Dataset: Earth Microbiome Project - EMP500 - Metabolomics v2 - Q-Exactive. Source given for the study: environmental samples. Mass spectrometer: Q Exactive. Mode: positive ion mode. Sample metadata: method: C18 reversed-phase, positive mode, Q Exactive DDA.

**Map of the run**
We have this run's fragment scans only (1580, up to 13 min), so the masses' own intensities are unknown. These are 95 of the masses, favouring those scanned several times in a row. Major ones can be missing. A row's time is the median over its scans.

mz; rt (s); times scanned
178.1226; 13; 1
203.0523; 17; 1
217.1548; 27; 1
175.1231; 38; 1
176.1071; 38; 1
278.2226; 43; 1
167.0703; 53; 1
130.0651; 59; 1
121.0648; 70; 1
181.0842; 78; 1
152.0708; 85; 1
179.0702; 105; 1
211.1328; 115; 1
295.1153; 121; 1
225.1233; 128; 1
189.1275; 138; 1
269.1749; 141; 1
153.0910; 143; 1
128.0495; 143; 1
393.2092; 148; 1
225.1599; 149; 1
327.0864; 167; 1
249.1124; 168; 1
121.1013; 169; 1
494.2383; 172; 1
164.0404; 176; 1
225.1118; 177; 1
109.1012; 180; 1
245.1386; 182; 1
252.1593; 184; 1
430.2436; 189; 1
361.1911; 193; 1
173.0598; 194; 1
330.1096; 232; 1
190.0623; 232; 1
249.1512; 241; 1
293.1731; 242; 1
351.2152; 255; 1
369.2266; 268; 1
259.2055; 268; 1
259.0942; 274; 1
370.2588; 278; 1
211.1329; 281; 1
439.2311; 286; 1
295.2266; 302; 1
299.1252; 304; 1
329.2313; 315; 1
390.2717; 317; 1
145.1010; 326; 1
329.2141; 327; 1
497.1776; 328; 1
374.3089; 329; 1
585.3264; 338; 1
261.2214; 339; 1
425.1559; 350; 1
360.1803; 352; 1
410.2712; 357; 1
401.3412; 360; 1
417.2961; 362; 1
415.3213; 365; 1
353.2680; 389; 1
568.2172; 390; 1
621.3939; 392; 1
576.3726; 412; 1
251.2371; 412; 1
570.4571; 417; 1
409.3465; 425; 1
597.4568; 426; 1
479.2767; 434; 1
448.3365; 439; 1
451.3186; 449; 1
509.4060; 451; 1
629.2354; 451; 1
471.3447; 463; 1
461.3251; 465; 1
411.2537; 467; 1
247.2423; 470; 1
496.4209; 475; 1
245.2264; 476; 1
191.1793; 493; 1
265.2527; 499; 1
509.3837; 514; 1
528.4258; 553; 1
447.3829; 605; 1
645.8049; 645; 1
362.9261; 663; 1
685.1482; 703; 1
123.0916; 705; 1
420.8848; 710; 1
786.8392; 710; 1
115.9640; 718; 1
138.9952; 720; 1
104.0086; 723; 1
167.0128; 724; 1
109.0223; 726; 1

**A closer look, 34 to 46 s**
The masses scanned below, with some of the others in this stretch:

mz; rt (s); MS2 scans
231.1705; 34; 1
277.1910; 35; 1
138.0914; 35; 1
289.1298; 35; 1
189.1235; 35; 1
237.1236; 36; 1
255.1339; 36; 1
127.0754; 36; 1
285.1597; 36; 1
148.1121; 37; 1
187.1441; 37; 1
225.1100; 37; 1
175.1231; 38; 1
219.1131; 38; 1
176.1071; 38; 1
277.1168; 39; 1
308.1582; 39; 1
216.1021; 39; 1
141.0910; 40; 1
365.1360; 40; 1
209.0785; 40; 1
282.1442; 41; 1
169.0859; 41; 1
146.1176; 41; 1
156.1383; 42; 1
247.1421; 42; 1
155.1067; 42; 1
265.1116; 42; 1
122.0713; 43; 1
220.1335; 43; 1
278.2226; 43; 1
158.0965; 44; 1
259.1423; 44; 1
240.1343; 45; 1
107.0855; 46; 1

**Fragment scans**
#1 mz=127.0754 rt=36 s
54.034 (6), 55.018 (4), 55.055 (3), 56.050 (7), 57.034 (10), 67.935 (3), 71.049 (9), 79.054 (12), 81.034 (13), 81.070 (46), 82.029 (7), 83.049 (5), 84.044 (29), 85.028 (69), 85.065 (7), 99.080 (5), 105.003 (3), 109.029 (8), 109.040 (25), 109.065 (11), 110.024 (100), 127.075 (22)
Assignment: Precursor loses H2O to 109.065, C3H6 to 85.028, CH2O2 to 81.070, C2H6O to 81.034. The ion is C7H11O2+.

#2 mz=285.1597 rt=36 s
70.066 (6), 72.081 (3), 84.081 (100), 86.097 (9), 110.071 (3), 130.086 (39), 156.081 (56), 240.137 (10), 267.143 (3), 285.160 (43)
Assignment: Assigned product ions: 156.081 C11H10N+, 84.081 C5H10N+. Formula only (level 4): C17H20N2O2, [M+H]+.

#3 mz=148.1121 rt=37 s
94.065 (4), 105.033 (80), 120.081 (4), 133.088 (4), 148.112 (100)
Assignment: The ion is C10H14N+. Possibly formed in the source.

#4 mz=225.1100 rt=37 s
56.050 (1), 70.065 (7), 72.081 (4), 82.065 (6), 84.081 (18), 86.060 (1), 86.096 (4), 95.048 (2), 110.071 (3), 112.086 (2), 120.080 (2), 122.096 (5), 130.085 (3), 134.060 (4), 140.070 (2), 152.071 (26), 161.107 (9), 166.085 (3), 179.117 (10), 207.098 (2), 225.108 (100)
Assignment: Low-mass fragments fit 161.107 C10H13N2+, 152.071 C8H10NO2+, 84.081 C5H10N+, 82.065 C5H8N+, 70.065 C4H8N+. Commonly read as 84.081 (lysine or pipecolate immonium), 70.065 (proline immonium), though other structures fit. Candidate ion formulas, none certain: C8H13N6O2+ 0.33. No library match.

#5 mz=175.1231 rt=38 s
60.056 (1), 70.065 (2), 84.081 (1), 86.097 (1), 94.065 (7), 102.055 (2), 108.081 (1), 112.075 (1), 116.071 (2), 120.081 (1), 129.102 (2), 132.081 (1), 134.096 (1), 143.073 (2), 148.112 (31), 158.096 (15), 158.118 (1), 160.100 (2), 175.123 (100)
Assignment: The ion is C11H15N2+. Possibly formed in the source.

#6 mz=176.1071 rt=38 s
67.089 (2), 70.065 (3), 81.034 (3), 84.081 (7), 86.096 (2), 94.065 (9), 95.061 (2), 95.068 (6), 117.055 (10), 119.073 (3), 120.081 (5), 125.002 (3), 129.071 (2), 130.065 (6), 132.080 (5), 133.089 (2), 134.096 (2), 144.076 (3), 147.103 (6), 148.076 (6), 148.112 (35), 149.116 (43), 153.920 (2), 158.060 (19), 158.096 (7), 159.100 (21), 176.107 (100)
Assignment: Precursor loses H2O to 158.096, CO to 148.112, C2H4 to 148.076, C2H6O to 130.065. Ion C11H14NO+, likely [M+H]+ of C11H13NO; structure open.

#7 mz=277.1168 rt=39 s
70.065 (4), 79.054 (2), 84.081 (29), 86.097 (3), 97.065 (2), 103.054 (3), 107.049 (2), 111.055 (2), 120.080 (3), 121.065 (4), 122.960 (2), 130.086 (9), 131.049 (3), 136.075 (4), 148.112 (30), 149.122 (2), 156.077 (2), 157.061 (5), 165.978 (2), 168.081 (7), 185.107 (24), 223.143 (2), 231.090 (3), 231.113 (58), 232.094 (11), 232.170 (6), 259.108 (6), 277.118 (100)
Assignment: Precursor loses CH3NO to 232.094. Low-mass fragments fit 148.112 C10H14N+, 136.075 C8H10NO+, 130.086 C6H12NO2+, 84.081 C5H10N+, 70.065 C4H8N+. Commonly read as 84.081 (lysine or pipecolate immonium), though other structures fit. No confident formula. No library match.

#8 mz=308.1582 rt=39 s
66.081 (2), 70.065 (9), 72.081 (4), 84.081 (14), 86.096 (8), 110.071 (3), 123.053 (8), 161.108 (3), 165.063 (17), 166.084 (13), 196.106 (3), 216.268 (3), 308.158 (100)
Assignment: Ion formula probably C13H23N3NaO4+.

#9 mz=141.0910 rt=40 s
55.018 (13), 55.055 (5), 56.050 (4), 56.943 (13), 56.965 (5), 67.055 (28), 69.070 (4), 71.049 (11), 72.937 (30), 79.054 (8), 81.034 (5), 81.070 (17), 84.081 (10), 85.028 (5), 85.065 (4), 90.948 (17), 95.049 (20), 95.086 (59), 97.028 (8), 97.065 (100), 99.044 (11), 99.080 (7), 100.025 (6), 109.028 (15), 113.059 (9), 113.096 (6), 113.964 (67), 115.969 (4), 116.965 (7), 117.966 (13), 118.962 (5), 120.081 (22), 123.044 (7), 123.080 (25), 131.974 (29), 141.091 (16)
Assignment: Precursor loses H2O to 123.080, CH2O2 to 95.086, C2H6O to 95.049, C2H4O2 to 81.070. Low-mass fragments fit 123.080 C8H11O+, 97.065 C6H9O+, 95.086 C7H11+, 95.049 C6H7O+, 67.055 C5H7+. No confident formula. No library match.

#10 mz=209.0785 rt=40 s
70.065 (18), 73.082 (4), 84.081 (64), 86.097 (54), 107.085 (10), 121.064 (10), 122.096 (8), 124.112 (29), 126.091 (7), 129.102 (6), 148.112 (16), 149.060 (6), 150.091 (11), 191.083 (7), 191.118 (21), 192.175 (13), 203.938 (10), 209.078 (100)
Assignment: Low-mass fragments fit 129.102 C6H13N2O+, 121.064 C8H9O+, 107.085 C8H11+, 70.065 C4H8N+. Commonly read as 70.065 (proline immonium), though other structures fit. No confident formula. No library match.

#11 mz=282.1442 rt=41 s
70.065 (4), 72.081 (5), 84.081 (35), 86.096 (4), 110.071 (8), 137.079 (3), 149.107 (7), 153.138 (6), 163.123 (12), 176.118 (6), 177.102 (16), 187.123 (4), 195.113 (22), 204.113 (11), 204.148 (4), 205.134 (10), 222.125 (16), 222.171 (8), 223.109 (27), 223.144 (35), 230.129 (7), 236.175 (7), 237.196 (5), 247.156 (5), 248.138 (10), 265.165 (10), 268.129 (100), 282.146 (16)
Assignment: Low-mass fragments fit 163.123 C10H15N2+, 153.138 C9H17N2+, 149.107 C9H13N2+, 110.071 C5H8N3+, 84.081 C5H10N+. Commonly read as 84.081 (lysine or pipecolate immonium), though other structures fit. No confident formula. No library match.

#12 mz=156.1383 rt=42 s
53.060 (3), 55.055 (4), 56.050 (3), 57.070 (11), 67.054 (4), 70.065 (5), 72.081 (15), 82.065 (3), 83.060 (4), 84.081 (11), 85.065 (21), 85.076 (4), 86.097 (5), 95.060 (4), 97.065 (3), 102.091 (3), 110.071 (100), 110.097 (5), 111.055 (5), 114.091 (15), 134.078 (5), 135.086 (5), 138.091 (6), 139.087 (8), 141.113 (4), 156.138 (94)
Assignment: Precursor loses C3H6 to 114.091. Fragments: 114.091 C6H12NO+, 85.065 C5H9O+, 84.081 C5H10N+, 72.081 C4H10N+. The ion is C9H18NO+.

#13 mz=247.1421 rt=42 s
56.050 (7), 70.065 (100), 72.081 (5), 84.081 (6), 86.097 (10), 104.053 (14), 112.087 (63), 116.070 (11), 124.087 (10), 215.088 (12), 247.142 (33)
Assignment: Ion formula probably C12H20N2NaO2+. This ion alone may not settle the call.

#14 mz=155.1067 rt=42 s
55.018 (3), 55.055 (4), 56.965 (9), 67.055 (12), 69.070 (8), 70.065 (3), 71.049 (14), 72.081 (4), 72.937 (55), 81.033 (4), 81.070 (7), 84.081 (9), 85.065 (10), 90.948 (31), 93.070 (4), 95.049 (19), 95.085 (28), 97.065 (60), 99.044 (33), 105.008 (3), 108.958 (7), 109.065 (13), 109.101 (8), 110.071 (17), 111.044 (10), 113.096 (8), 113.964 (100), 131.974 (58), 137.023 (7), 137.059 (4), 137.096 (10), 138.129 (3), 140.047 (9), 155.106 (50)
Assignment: Precursor loses H2O to 137.096, C2H6O to 109.065, C4H8 to 99.044, C2H4O2 to 95.085. Ion C9H15O2+, likely [M+H]+ of C9H14O2; structure open.

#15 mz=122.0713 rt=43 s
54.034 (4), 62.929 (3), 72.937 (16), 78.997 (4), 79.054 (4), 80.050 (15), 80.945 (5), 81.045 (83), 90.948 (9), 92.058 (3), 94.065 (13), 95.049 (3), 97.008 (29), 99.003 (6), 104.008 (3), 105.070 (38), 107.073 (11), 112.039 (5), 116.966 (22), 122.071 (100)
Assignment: The ion is C6H8N3+. This scan alone may not settle the call.

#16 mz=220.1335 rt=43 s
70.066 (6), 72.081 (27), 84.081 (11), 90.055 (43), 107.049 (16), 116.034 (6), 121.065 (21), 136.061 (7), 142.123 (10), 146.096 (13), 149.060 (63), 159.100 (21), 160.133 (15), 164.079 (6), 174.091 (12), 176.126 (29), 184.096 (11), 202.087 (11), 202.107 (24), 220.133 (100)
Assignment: Precursor loses C2H6O to 174.091. Fragment formulas: 149.060 C9H9O2+, 90.055 C3H8NO2+, 72.081 C4H10N+. Ion formula probably C13H18NO2+.

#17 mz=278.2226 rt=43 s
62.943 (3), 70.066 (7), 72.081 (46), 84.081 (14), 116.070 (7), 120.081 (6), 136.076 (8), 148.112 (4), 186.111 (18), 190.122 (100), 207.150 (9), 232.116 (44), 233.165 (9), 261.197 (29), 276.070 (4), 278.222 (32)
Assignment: Precursor loses NH3 to 261.197. Ion C16H28N3O+, likely [M+H]+ of C16H27N3O; structure open.
Structure candidates for C16H27N3O [M+H]+, most likely first: 14% NCCCCNCCCNC(=O)CCc1ccccc1 (in silico); 5% CCc1ccc(C(=O)NCCCNCCCCN)cc1 (in silico); 3% NCCCNCCCCNC(=O)CCc1ccccc1 (in silico); 78% not listed

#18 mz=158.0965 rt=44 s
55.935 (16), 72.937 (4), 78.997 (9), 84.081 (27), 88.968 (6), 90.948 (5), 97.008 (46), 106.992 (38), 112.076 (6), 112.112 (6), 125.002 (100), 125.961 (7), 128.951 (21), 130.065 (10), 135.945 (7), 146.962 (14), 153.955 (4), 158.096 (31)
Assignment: Precursor loses C2H4 to 130.065. The ion is C11H12N+. This ion alone may not settle the call. Some main peaks are unassigned, so the spectrum may be mixed.

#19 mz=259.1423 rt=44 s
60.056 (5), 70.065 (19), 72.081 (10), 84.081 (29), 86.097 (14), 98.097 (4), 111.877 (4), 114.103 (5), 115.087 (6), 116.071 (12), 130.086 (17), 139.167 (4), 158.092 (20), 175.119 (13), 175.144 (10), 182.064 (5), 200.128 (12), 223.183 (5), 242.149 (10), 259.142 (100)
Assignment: Low-mass fragments fit 130.086 C6H12NO2+, 116.071 C5H10NO2+, 86.097 C5H12N+, 84.081 C5H10N+, 70.065 C4H8N+. Commonly read as 86.097 (leucine or isoleucine immonium), 84.081 (lysine or pipecolate immonium), 70.065 (proline immonium), though other structures fit. No confident formula. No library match.

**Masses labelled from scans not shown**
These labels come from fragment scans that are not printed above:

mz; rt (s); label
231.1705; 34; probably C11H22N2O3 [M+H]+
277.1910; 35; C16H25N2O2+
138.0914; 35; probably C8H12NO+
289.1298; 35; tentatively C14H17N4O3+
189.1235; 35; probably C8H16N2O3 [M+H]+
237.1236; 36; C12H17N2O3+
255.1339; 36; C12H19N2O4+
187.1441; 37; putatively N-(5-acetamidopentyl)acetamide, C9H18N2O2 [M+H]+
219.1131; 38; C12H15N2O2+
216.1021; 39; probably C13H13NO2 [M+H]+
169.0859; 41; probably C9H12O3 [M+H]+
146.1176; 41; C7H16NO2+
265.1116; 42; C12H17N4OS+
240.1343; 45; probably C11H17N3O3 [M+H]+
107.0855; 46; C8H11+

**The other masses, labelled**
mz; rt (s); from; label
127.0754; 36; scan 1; probably C7H11O2+
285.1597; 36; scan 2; probably C17H20N2O2 [M+H]+
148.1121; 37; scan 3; probably C10H14N+
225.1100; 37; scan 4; no label
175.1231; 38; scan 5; C11H15N2+
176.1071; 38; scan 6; probably C11H13NO [M+H]+
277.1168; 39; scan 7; no label
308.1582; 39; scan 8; tentatively C13H23N3NaO4+
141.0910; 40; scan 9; no label
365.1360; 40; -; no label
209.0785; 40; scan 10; no label
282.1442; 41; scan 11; no label
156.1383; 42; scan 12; probably C9H18NO+
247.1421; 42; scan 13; tentatively C12H20N2NaO2+
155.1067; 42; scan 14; probably C9H14O2 [M+H]+
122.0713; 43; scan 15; probably C6H8N3+
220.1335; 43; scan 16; tentatively C13H18NO2+
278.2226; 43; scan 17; probably C16H27N3O [M+H]+
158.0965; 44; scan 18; probably C11H12N+ (the spectrum may be mixed)
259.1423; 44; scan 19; no label